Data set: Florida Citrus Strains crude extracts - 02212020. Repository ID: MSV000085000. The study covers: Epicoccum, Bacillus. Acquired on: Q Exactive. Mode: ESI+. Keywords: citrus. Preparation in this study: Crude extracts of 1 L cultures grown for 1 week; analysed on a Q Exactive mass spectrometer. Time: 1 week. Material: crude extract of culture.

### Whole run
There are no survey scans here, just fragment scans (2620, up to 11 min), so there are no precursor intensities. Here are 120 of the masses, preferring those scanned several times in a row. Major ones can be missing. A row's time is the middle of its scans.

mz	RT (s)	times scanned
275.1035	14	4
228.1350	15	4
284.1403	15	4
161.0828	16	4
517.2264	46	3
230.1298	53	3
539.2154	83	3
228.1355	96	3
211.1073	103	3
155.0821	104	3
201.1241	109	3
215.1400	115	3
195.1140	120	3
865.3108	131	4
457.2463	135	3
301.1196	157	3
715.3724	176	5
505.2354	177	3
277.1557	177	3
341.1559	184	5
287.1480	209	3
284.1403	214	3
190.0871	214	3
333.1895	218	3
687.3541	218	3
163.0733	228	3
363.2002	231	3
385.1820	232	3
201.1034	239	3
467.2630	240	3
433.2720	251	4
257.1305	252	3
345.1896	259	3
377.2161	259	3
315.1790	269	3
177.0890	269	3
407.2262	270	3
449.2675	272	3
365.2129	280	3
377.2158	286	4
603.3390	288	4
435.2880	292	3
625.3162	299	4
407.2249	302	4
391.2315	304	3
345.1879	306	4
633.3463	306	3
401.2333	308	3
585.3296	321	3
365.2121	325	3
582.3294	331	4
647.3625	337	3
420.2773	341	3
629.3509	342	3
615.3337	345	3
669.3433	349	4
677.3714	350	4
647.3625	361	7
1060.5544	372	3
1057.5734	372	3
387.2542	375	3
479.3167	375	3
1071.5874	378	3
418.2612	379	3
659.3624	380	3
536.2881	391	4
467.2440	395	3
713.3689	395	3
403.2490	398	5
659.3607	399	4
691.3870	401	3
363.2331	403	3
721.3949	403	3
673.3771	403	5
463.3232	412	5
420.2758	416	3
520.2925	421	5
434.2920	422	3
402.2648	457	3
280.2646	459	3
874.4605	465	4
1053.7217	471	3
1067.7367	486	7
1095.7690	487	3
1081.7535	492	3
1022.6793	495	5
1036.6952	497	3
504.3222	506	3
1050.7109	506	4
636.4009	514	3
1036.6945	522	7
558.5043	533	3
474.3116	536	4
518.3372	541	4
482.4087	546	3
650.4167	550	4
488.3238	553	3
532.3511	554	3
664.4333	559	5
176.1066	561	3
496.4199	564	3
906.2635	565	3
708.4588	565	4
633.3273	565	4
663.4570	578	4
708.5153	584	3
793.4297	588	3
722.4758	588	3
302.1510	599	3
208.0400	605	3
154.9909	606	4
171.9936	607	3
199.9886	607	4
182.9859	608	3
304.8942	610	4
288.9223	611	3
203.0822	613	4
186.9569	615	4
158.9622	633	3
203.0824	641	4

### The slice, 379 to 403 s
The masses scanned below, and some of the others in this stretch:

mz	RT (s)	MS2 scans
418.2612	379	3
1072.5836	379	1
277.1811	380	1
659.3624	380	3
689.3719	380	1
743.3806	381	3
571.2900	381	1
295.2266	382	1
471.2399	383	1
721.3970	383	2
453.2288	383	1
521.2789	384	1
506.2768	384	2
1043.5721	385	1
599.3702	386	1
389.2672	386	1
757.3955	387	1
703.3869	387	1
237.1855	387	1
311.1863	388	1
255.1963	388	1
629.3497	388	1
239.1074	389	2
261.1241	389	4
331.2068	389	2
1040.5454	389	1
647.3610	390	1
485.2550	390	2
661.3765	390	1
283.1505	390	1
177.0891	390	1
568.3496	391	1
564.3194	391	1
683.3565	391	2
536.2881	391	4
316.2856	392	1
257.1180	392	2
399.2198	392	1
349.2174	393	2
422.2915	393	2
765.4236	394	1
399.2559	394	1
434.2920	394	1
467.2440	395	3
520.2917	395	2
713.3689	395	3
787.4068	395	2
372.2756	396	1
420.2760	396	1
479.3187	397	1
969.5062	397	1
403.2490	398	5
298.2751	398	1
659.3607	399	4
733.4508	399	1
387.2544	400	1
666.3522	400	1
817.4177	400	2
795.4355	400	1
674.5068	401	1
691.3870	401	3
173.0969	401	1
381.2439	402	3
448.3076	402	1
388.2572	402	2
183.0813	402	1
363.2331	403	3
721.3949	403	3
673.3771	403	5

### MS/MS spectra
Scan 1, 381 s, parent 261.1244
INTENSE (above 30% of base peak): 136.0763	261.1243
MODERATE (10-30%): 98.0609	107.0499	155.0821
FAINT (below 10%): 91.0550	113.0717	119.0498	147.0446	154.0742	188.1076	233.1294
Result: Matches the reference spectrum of cyclo(tyrosyl-prolyl). Formula C14H16N2O3, ion [M+H]+, structure O=C1NC(Cc2ccc(O)cc2)C(=O)N2CCCC12.
Peak formulas, by exact mass: 98.0609 C5H8NO+ | 107.0499 C7H7O+ hydroxybenzyl | 113.0717 C5H9N2O+ | 119.0498 C8H7O+ | 136.0763 C8H10NO+ tyrosine immonium | 147.0446 C9H7O2+ | 155.0821 C7H11N2O2+ (piece *C1NC(=O)C2CCCN2C1=O) | 188.1076 C12H14NO+ | 233.1294 C13H17N2O2+ | 261.1243 C14H17N2O3+ (precursor)

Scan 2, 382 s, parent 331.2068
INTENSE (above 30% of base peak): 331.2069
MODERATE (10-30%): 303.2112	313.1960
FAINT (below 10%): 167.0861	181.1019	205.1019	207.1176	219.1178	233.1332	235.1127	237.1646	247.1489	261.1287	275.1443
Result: Ion formula probably C24H27O+. Confidence 0.76.
Peak formulas, by exact mass: 167.0861 C13H11+ | 181.1019 C14H13+ | 205.1019 C16H13+ | 207.1176 C16H15+ | 219.1178 C17H15+ | 233.1332 C18H17+ | 235.1127 C17H15O+ | 237.1646 C18H21+ | 247.1489 C19H19+ | 261.1287 C19H17O+ | 275.1443 C20H19O+ | 303.2112 C23H27+ | 313.1960 C24H25+ | 331.2069 C24H27O+ (precursor)

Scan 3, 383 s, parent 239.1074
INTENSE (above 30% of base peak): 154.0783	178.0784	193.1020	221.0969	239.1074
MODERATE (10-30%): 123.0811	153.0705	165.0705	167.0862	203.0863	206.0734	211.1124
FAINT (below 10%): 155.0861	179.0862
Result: Ion formula C16H15O2+; adduct and structure open. Confidence 0.99.
Peak formulas, by exact mass: 123.0811 C8H11O+ | 153.0705 C12H9+ | 154.0783 C12H10+• | 155.0861 C12H11+ | 165.0705 C13H9+ | 167.0862 C13H11+ | 178.0784 C14H10+• | 179.0862 C14H11+ | 193.1020 C15H13+ | 203.0863 C16H11+ | 206.0734 C15H10O+• | 211.1124 C15H15O+ | 221.0969 C16H13O+ | 239.1074 C16H15O2+ (precursor)

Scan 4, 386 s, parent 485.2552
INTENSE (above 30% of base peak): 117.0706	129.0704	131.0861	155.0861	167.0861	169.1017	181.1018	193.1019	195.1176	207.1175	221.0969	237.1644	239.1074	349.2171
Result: Ion formula probably C28H37O7+. Confidence 0.59.
Ranked candidates for C28H38O8 [M+H-H2O]+: 7-O-succinyl macrolactin A, CC1CCCC=CC=CC(O)CC(O)CC=CC=CC(OC(=O)CCC(=O)O)CC=CC=CC(=O)O1 (24%) | other (76%)
Peak formulas, by exact mass: 117.0706 C9H9+ | 129.0704 C10H9+ | 131.0861 C10H11+ | 155.0861 C12H11+ | 167.0861 C13H11+ | 169.1017 C13H13+ | 181.1018 C14H13+ | 193.1019 C15H13+ | 195.1176 C15H15+ | 207.1175 C16H15+ | 221.0969 C16H13O+ | 237.1644 C18H21+ | 239.1074 C16H15O2+ | 349.2171 C24H29O2+

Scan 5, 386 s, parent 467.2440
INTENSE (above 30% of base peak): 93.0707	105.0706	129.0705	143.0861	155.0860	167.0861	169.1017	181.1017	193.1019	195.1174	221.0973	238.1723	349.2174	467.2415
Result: C28H35O6+; most likely C28H38O8 as [M+H-2H2O]+. No structure assigned. Confidence 0.76.
Ranked candidates for C28H38O8 [M+H-2H2O]+: 7-O-succinyl macrolactin A, CC1CCCC=CC=CC(O)CC(O)CC=CC=CC(OC(=O)CCC(=O)O)CC=CC=CC(=O)O1 (38%) | other (62%)
Peak formulas, by exact mass: 93.0707 C7H9+ | 105.0706 C8H9+ | 129.0705 C10H9+ | 143.0861 C11H11+ | 155.0860 C12H11+ | 167.0861 C13H11+ | 169.1017 C13H13+ | 181.1017 C14H13+ | 193.1019 C15H13+ | 195.1174 C15H15+ | 221.0973 C16H13O+ | 238.1723 C18H22+• | 349.2174 C24H29O2+ | 467.2415 C28H35O6+ (precursor)

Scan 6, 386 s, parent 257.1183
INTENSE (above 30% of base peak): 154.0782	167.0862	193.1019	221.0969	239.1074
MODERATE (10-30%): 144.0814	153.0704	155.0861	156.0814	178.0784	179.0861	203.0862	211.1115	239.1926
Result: Ion formula C16H17O3+; adduct and structure open. Confidence 0.99.
Peak formulas, by exact mass: 153.0704 C12H9+ | 154.0782 C12H10+• | 155.0861 C12H11+ | 167.0862 C13H11+ | 178.0784 C14H10+• | 179.0861 C14H11+ | 193.1019 C15H13+ | 203.0862 C16H11+ | 221.0969 C16H13O+ | 239.1074 C16H15O2+

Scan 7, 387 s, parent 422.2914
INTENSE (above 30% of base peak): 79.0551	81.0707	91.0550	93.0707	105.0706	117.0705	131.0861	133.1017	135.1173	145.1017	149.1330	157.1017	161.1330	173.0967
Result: Ion formula C24H40NO5+; adduct and structure open. Confidence 1.00.
Peak formulas, by exact mass: 79.0551 C6H7+ | 81.0707 C6H9+ | 91.0550 C7H7+ | 93.0707 C7H9+ | 105.0706 C8H9+ | 117.0705 C9H9+ | 131.0861 C10H11+ | 133.1017 C10H13+ | 135.1173 C10H15+ | 145.1017 C11H13+ | 149.1330 C11H17+ | 157.1017 C12H13+ | 161.1330 C12H17+ | 173.0967 C12H13O+

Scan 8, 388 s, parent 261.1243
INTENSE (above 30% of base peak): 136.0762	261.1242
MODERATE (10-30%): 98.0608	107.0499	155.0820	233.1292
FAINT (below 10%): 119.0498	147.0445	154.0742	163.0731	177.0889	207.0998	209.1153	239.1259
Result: C14H16N2O3, [M+H]+: cyclo(tyrosyl-prolyl) or an isomer (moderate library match). O=C1NC(Cc2ccc(O)cc2)C(=O)N2CCCC12.
Peak formulas, by exact mass: 98.0608 C5H8NO+ | 107.0499 C7H7O+ | 119.0498 C8H7O+ | 136.0762 C8H10NO+ | 147.0445 C9H7O2+ | 155.0820 C7H11N2O2+ | 233.1292 C13H17N2O2+ | 261.1242 C14H17N2O3+ (precursor)

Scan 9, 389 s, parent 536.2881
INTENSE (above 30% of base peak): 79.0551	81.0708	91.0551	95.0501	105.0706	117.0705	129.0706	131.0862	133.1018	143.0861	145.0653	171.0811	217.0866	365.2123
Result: Formula candidates: C28H42NO9+, score 0.85. Assuming C28H42NO9+: fragments: 217.0866 C13H13O3+, 171.0811 C12H11O+, 145.0653 C10H9O+, 143.0861 C11H11+, 133.1018 C10H13+, 131.0862 C10H11+, 129.0706 C10H9+, 117.0705 C9H9+, 105.0706 C8H9+, 95.0501 C6H7O+, 91.0551 C7H7+, 81.0708 C6H9+, 79.0551 C6H7+.

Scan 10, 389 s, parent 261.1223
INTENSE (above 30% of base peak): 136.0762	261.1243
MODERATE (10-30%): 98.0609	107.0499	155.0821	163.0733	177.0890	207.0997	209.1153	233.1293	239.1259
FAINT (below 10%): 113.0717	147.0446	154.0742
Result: Fragments with one fitting formula: 155.0821 C7H11N2O2+, 136.0762 C8H10NO+, 107.0499 C7H7O+, 98.0609 C5H8NO+.

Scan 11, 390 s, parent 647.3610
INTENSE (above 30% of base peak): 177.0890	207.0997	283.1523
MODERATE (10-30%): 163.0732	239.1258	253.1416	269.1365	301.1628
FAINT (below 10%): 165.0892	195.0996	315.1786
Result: Ion formula probably C24H47N12O9+. Confidence 0.54.
Ranked candidates for C24H46N12O9 [M+H]+: COCN(COC)c1nc(NCOCNc2nc(N(COC)COC)nc(N(COC)COC)n2)nc(N(COC)COC)n1 (33%) | other (67%)
Peak formulas, by exact mass: 163.0732 C6H7N6+ | 177.0890 C7H9N6+ | 207.0997 C8H11N6O+

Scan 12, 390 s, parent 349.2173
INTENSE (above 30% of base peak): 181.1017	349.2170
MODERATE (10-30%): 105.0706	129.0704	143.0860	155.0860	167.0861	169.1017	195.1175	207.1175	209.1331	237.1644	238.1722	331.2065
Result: Ion formula C24H29O2+; adduct and structure open. Confidence 0.99.
Peak formulas, by exact mass: 105.0706 C8H9+ | 129.0704 C10H9+ | 143.0860 C11H11+ | 155.0860 C12H11+ | 167.0861 C13H11+ | 169.1017 C13H13+ | 181.1017 C14H13+ | 195.1175 C15H15+ | 207.1175 C16H15+ | 209.1331 C16H17+ | 237.1644 C18H21+ | 238.1722 C18H22+• | 331.2065 C24H27O+ | 349.2170 C24H29O2+ (precursor)

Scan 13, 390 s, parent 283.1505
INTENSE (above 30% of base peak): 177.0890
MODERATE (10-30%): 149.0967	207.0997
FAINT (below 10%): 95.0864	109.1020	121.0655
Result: No annotation.

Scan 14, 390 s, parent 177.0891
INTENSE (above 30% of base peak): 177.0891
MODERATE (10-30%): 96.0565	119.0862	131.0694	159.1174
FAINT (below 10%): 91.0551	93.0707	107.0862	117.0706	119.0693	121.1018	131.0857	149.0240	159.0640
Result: Fragments with one fitting formula: 121.1018 C9H13+, 107.0862 C8H11+, 93.0707 C7H9+.

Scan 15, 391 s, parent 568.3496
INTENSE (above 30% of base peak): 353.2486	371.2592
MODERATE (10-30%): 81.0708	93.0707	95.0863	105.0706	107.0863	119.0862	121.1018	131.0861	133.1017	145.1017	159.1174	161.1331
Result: C30H50NO9+; most likely C30H46O9 as [M+NH4]+. No structure assigned. Confidence 0.77.
Peak formulas, by exact mass: 81.0708 C6H9+ | 93.0707 C7H9+ | 95.0863 C7H11+ | 105.0706 C8H9+ | 107.0863 C8H11+ | 119.0862 C9H11+ | 121.1018 C9H13+ | 131.0861 C10H11+ | 133.1017 C10H13+ | 145.1017 C11H13+ | 159.1174 C12H15+ | 161.1331 C12H17+ | 371.2592 C24H35O3+

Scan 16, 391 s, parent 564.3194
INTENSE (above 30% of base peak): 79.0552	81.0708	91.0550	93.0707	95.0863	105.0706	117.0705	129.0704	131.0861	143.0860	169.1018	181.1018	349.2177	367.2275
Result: Formula candidates: C30H46NO9+, score 0.85. Assuming C30H46NO9+: assigned product ions: 367.2275 C24H31O3+, 181.1018 C14H13+, 169.1018 C13H13+, 143.0860 C11H11+, 131.0861 C10H11+, 129.0704 C10H9+, 117.0705 C9H9+, 105.0706 C8H9+, 95.0863 C7H11+, 93.0707 C7H9+, 91.0550 C7H7+, 81.0708 C6H9+, 79.0552 C6H7+.

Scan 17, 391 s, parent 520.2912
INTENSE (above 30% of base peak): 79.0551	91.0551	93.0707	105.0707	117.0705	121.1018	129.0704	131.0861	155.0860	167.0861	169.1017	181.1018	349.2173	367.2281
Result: C28H42NO8+; most likely C28H38O8 as [M+NH4]+. No structure assigned. Confidence 0.77.
Ranked candidates for C28H38O8 [M+NH4]+: 7-O-succinyl macrolactin A, CC1CCCC=CC=CC(O)CC(O)CC=CC=CC(OC(=O)CCC(=O)O)CC=CC=CC(=O)O1 (48%) | other (52%)
Peak formulas, by exact mass: 79.0551 C6H7+ | 91.0551 C7H7+ | 93.0707 C7H9+ | 105.0707 C8H9+ | 117.0705 C9H9+ | 121.1018 C9H13+ | 129.0704 C10H9+ | 131.0861 C10H11+ | 155.0860 C12H11+ | 167.0861 C13H11+ | 169.1017 C13H13+ | 181.1018 C14H13+ | 367.2281 C24H31O3+

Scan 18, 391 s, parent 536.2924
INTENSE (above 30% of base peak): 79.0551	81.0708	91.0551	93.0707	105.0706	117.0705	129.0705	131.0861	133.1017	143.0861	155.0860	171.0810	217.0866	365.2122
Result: Fragments with one fitting formula: 155.0860 C12H11+, 143.0861 C11H11+, 133.1017 C10H13+, 131.0861 C10H11+, 129.0705 C10H9+, 117.0705 C9H9+, 105.0706 C8H9+, 93.0707 C7H9+, 91.0551 C7H7+, 81.0708 C6H9+, 79.0551 C6H7+. Formula candidates: C25H48NO7P2+, score 0.41; C34H38N3O3+, score 0.27.

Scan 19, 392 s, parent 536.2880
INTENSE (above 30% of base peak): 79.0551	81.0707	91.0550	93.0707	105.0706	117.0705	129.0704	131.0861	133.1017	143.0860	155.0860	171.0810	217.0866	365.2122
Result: Formula candidates: C28H42NO9+, score 0.88. Assuming C28H42NO9+: fragment formulas: 217.0866 C13H13O3+, 171.0810 C12H11O+, 155.0860 C12H11+, 143.0860 C11H11+, 133.1017 C10H13+, 131.0861 C10H11+, 129.0704 C10H9+, 117.0705 C9H9+, 105.0706 C8H9+, 93.0707 C7H9+, 91.0550 C7H7+, 81.0707 C6H9+, 79.0551 C6H7+.

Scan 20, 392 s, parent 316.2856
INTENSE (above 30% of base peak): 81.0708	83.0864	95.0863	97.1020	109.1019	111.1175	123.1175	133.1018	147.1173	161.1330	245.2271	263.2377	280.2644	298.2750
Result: Ion formula C18H38NO3+; adduct and structure open. Confidence 1.00.
Peak formulas, by exact mass: 81.0708 C6H9+ | 83.0864 C6H11+ | 95.0863 C7H11+ | 97.1020 C7H13+ | 109.1019 C8H13+ | 111.1175 C8H15+ | 123.1175 C9H15+ | 133.1018 C10H13+ | 147.1173 C11H15+ | 161.1330 C12H17+ | 245.2271 C18H29+ | 263.2377 C18H31O+ | 280.2644 C18H34NO+ | 298.2750 C18H36NO2+

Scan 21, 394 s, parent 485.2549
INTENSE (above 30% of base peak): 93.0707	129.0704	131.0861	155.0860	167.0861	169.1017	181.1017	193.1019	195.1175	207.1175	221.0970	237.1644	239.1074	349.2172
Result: Comes out with scan 5, and together they fit one molecule, C28H38O8, as [M+H-2H2O]+ there and [M+H-H2O]+ here. That would make the ion C28H37O7+.
Ranked candidates for C28H38O8 [M+H-H2O]+: 7-O-succinyl macrolactin A, CC1CCCC=CC=CC(O)CC(O)CC=CC=CC(OC(=O)CCC(=O)O)CC=CC=CC(=O)O1 (24%) | other (76%)
Peak formulas, by exact mass: 93.0707 C7H9+ | 129.0704 C10H9+ | 131.0861 C10H11+ | 155.0860 C12H11+ | 167.0861 C13H11+ | 169.1017 C13H13+ | 181.1017 C14H13+ | 193.1019 C15H13+ | 195.1175 C15H15+ | 207.1175 C16H15+ | 221.0970 C16H13O+ | 237.1644 C18H21+ | 239.1074 C16H15O2+ | 349.2172 C24H29O2+

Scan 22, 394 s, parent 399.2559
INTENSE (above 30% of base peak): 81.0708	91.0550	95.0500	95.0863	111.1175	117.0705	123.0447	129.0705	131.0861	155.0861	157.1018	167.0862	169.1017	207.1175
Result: Ion formula C25H35O4+; adduct and structure open. Confidence 0.96.
Peak formulas, by exact mass: 81.0708 C6H9+ | 91.0550 C7H7+ | 95.0500 C6H7O+ | 95.0863 C7H11+ | 111.1175 C8H15+ | 117.0705 C9H9+ | 123.0447 C7H7O2+ | 129.0705 C10H9+ | 131.0861 C10H11+ | 155.0861 C12H11+ | 157.1018 C12H13+ | 167.0862 C13H11+ | 169.1017 C13H13+ | 207.1175 C16H15+

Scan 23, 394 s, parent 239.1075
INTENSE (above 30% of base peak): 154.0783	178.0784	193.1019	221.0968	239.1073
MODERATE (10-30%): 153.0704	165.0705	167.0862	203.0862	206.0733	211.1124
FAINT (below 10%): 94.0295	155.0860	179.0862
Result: Ion formula C16H15O2+; adduct and structure open. Confidence 0.99.
Peak formulas, by exact mass: 153.0704 C12H9+ | 154.0783 C12H10+• | 155.0860 C12H11+ | 165.0705 C13H9+ | 167.0862 C13H11+ | 178.0784 C14H10+• | 179.0862 C14H11+ | 193.1019 C15H13+ | 203.0862 C16H11+ | 206.0733 C15H10O+• | 211.1124 C15H15O+ | 221.0968 C16H13O+ | 239.1073 C16H15O2+ (precursor)

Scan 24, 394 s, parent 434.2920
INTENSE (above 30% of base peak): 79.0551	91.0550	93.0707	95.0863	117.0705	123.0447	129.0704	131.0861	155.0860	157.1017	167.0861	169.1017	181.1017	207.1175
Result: C25H40NO5+; most likely C25H36O5 as [M+NH4]+. No structure assigned. Confidence 0.84.
Ranked candidates for C25H36O5 [M+NH4]+: Macrolactin M, CCC1CCCC=CC=CC(O)CC(O)CC=CC=CC(O)CC=CC=CC(=O)O1 (7%) | Remiprostol, COC(=O)CCC=CCCC1C(=O)CC(O)C1C=CCC(C)(O)C=CC1=CCCC1 (7%) | other (86%)
Peak formulas, by exact mass: 79.0551 C6H7+ | 91.0550 C7H7+ | 93.0707 C7H9+ | 95.0863 C7H11+ | 117.0705 C9H9+ | 123.0447 C7H7O2+ | 129.0704 C10H9+ | 131.0861 C10H11+ | 155.0860 C12H11+ | 157.1017 C12H13+ | 167.0861 C13H11+ | 169.1017 C13H13+ | 181.1017 C14H13+ | 207.1175 C16H15+

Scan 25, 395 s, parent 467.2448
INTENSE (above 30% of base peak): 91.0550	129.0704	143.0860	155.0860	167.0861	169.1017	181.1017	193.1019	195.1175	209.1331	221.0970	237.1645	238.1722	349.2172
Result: [M+H-2H2O]+ of C28H38O8; a weak lead is 7-O-succinyl macrolactin A, CC1CCCC=CC=CC(O)CC(O)CC=CC=CC(OC(=O)CCC(=O)O)CC=CC=CC(=O)O1 or something close to it. Confidence 0.50.
Ranked candidates for C28H38O8 [M+H-2H2O]+: 7-O-succinyl macrolactin A, CC1CCCC=CC=CC(O)CC(O)CC=CC=CC(OC(=O)CCC(=O)O)CC=CC=CC(=O)O1 (38%) | other (62%)
Peak formulas, by exact mass: 91.0550 C7H7+ | 129.0704 C10H9+ | 143.0860 C11H11+ | 155.0860 C12H11+ | 167.0861 C13H11+ | 169.1017 C13H13+ | 181.1017 C14H13+ | 193.1019 C15H13+ | 195.1175 C15H15+ | 209.1331 C16H17+ | 221.0970 C16H13O+ | 237.1645 C18H21+ | 238.1722 C18H22+• | 349.2172 C24H29O2+

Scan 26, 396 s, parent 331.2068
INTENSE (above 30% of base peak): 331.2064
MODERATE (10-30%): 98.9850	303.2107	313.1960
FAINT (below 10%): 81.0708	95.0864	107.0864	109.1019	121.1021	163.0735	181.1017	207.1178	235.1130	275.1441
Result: Ion formula C24H27O+; adduct and structure open. This ion alone may not settle the call. Confidence 0.95.
Peak formulas, by exact mass: 81.0708 C6H9+ | 95.0864 C7H11+ | 107.0864 C8H11+ | 109.1019 C8H13+ | 121.1021 C9H13+ | 181.1017 C14H13+ | 207.1178 C16H15+ | 235.1130 C17H15O+ | 275.1441 C20H19O+ | 313.1960 C24H25+ | 331.2064 C24H27O+ (precursor)

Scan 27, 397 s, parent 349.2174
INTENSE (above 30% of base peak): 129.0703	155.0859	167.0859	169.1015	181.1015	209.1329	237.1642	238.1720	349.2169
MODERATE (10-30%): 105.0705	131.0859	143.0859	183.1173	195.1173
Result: Ion formula C24H29O2+; adduct and structure open. Confidence 0.99.
Peak formulas, by exact mass: 105.0705 C8H9+ | 129.0703 C10H9+ | 131.0859 C10H11+ | 143.0859 C11H11+ | 155.0859 C12H11+ | 167.0859 C13H11+ | 169.1015 C13H13+ | 181.1015 C14H13+ | 183.1173 C14H15+ | 195.1173 C15H15+ | 209.1329 C16H17+ | 237.1642 C18H21+ | 238.1720 C18H22+• | 349.2169 C24H29O2+ (precursor)

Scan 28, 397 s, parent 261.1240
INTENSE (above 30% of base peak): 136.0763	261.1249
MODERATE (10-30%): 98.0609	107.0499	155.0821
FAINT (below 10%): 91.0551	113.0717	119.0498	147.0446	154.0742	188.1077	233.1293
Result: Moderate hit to cyclo(tyrosyl-prolyl), O=C1NC(Cc2ccc(O)cc2)C(=O)N2CCCC12; C14H16N2O3 as [M+H]+. The formula is firmer than the structure.
Peak formulas, by exact mass: 98.0609 C5H8NO+ | 107.0499 C7H7O+ | 113.0717 C5H9N2O+ | 119.0498 C8H7O+ | 136.0763 C8H10NO+ | 147.0446 C9H7O2+ | 155.0821 C7H11N2O2+ | 188.1077 C12H14NO+ | 233.1293 C13H17N2O2+ | 261.1249 C14H17N2O3+ (precursor)

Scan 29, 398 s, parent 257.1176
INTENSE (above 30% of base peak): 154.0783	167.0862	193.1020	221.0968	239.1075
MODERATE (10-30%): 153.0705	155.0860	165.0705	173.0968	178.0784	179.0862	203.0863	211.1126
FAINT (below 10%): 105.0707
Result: Ion formula C16H17O3+; adduct and structure open. Confidence 0.99.
Peak formulas, by exact mass: 105.0707 C8H9+ | 153.0705 C12H9+ | 154.0783 C12H10+• | 155.0860 C12H11+ | 165.0705 C13H9+ | 167.0862 C13H11+ | 173.0968 C12H13O+ | 178.0784 C14H10+• | 179.0862 C14H11+ | 193.1020 C15H13+ | 203.0863 C16H11+ | 211.1126 C15H15O+ | 221.0968 C16H13O+ | 239.1075 C16H15O2+

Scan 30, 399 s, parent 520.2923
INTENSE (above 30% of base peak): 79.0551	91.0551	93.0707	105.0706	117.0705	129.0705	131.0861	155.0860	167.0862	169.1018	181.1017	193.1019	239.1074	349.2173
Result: C28H42NO8+; most likely C28H38O8 as [M+NH4]+. No structure assigned. Confidence 0.77.
Ranked candidates for C28H38O8 [M+NH4]+: 7-O-succinyl macrolactin A, CC1CCCC=CC=CC(O)CC(O)CC=CC=CC(OC(=O)CCC(=O)O)CC=CC=CC(=O)O1 (48%) | other (52%)
Peak formulas, by exact mass: 79.0551 C6H7+ | 91.0551 C7H7+ | 93.0707 C7H9+ | 105.0706 C8H9+ | 117.0705 C9H9+ | 129.0705 C10H9+ | 131.0861 C10H11+ | 155.0860 C12H11+ | 167.0862 C13H11+ | 169.1018 C13H13+ | 181.1017 C14H13+ | 193.1019 C15H13+ | 239.1074 C16H15O2+

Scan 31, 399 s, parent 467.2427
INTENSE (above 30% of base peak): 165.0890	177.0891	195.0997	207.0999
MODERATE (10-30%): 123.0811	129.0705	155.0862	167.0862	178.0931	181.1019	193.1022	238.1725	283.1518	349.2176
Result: Ion formula probably C26H36NaO6+. Confidence 0.60.
Peak formulas, by exact mass: 123.0811 C8H11O+ | 129.0705 C10H9+ | 155.0862 C12H11+ | 165.0890 C8H14NaO2+ | 167.0862 C13H11+ | 177.0891 C9H14NaO2+ | 181.1019 C14H13+ | 193.1022 C15H13+ | 195.0997 C9H16NaO3+ | 207.0999 C10H16NaO3+ | 238.1725 C18H22+• | 283.1518 C13H24NaO5+ | 349.2176 C24H29O2+

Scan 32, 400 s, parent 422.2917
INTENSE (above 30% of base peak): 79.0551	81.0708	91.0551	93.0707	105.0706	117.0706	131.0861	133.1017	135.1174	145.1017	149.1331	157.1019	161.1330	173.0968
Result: Ion formula C24H40NO5+; adduct and structure open. Confidence 1.00.
Peak formulas, by exact mass: 79.0551 C6H7+ | 81.0708 C6H9+ | 91.0551 C7H7+ | 93.0707 C7H9+ | 105.0706 C8H9+ | 117.0706 C9H9+ | 131.0861 C10H11+ | 133.1017 C10H13+ | 135.1174 C10H15+ | 145.1017 C11H13+ | 149.1331 C11H17+ | 157.1019 C12H13+ | 161.1330 C12H17+ | 173.0968 C12H13O+

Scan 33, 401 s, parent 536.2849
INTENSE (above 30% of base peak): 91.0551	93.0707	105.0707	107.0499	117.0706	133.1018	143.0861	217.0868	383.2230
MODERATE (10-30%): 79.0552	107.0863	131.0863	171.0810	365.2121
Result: Formula candidates: C32H42NO4S+, score 0.72. If right, neutral C32H41NO4S, [M+H]+. Assuming C32H42NO4S+: peaks explained: 383.2230 C24H31O4+, 365.2121 C24H29O3+, 217.0868 C13H13O3+, 171.0810 C12H11O+, 143.0861 C11H11+, 133.1018 C10H13+, 131.0863 C10H11+, 117.0706 C9H9+, 107.0863 C8H11+, 107.0499 C7H7O+, 105.0707 C8H9+, 93.0707 C7H9+, 91.0551 C7H7+, 79.0552 C6H7+.

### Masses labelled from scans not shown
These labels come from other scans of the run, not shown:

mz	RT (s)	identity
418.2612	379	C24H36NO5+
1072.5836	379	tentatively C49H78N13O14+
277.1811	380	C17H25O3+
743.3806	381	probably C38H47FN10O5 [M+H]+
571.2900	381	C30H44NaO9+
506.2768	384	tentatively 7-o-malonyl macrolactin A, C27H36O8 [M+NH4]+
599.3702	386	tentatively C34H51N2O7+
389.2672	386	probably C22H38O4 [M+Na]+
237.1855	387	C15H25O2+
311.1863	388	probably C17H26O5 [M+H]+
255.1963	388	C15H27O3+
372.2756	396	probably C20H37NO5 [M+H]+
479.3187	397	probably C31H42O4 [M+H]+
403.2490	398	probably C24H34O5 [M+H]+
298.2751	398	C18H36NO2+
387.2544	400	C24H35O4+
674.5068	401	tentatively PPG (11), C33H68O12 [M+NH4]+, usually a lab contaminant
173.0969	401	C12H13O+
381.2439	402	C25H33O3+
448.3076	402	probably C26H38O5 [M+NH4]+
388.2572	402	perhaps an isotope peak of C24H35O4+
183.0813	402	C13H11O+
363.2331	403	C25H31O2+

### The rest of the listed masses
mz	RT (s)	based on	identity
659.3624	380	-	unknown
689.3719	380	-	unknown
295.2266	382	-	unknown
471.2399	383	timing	probably [M+H-H2O]+ of the molecule that gives 506.2768 (tentatively 7-o-malonyl macrolactin A)
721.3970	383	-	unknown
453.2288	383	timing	probably [M+H-2H2O]+ of the molecule that gives 506.2768 (tentatively 7-o-malonyl macrolactin A)
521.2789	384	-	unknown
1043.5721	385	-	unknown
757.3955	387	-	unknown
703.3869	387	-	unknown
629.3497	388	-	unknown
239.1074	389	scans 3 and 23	C16H15O2+
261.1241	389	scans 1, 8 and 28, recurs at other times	putatively cyclo(tyrosyl-prolyl), C14H16N2O3 [M+H]+ (perhaps background, or a peak's tail)
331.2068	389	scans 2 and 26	tentatively C24H27O+
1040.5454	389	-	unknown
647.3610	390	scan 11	tentatively C24H47N12O9+
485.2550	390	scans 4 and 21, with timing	probably [M+H-H2O]+ of the molecule that gives 467.2440 (tentatively 7-O-succinyl macrolactin A or an isomer)
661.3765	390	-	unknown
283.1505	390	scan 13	unknown
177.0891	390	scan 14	unknown
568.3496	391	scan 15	probably C30H46O9 [M+NH4]+
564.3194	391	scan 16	unknown
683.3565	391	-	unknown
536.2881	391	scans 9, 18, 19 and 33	unknown
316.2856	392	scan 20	C18H38NO3+
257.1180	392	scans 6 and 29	C16H17O3+
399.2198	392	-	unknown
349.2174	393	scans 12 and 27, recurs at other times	C24H29O2+ (perhaps background, or a peak's tail)
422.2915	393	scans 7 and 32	C24H40NO5+
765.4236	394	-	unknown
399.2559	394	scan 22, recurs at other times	C25H35O4+ (perhaps background, or a peak's tail)
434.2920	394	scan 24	probably C25H36O5 [M+NH4]+
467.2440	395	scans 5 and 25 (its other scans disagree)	tentatively 7-O-succinyl macrolactin A or an isomer, C28H38O8 [M+H-2H2O]+
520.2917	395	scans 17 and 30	probably C28H38O8 [M+NH4]+
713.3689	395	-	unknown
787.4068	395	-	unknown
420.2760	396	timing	probably [M+NH4]+ of the molecule that gives 403.2490 (C24H34O5)
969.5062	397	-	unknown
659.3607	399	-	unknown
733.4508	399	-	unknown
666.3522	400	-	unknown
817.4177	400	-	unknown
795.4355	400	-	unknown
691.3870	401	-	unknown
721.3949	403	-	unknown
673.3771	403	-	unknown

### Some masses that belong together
- At 384 s, 3 masses probably come from one molecule, tentatively 7-o-malonyl macrolactin A (C27H36O8): 506.2768 [M+NH4]+, 471.2399 [M+H-H2O]+ and 453.2288 [M+H-2H2O]+.
- At 395 s, 2 masses probably come from one molecule, tentatively 7-O-succinyl macrolactin A or an isomer (C28H38O8): 467.2440 [M+H-2H2O]+ and 485.2550 [M+H-H2O]+.
- At 398 s, 2 masses probably come from one molecule, C24H34O5: 403.2490 [M+H]+ and 420.2760 [M+NH4]+.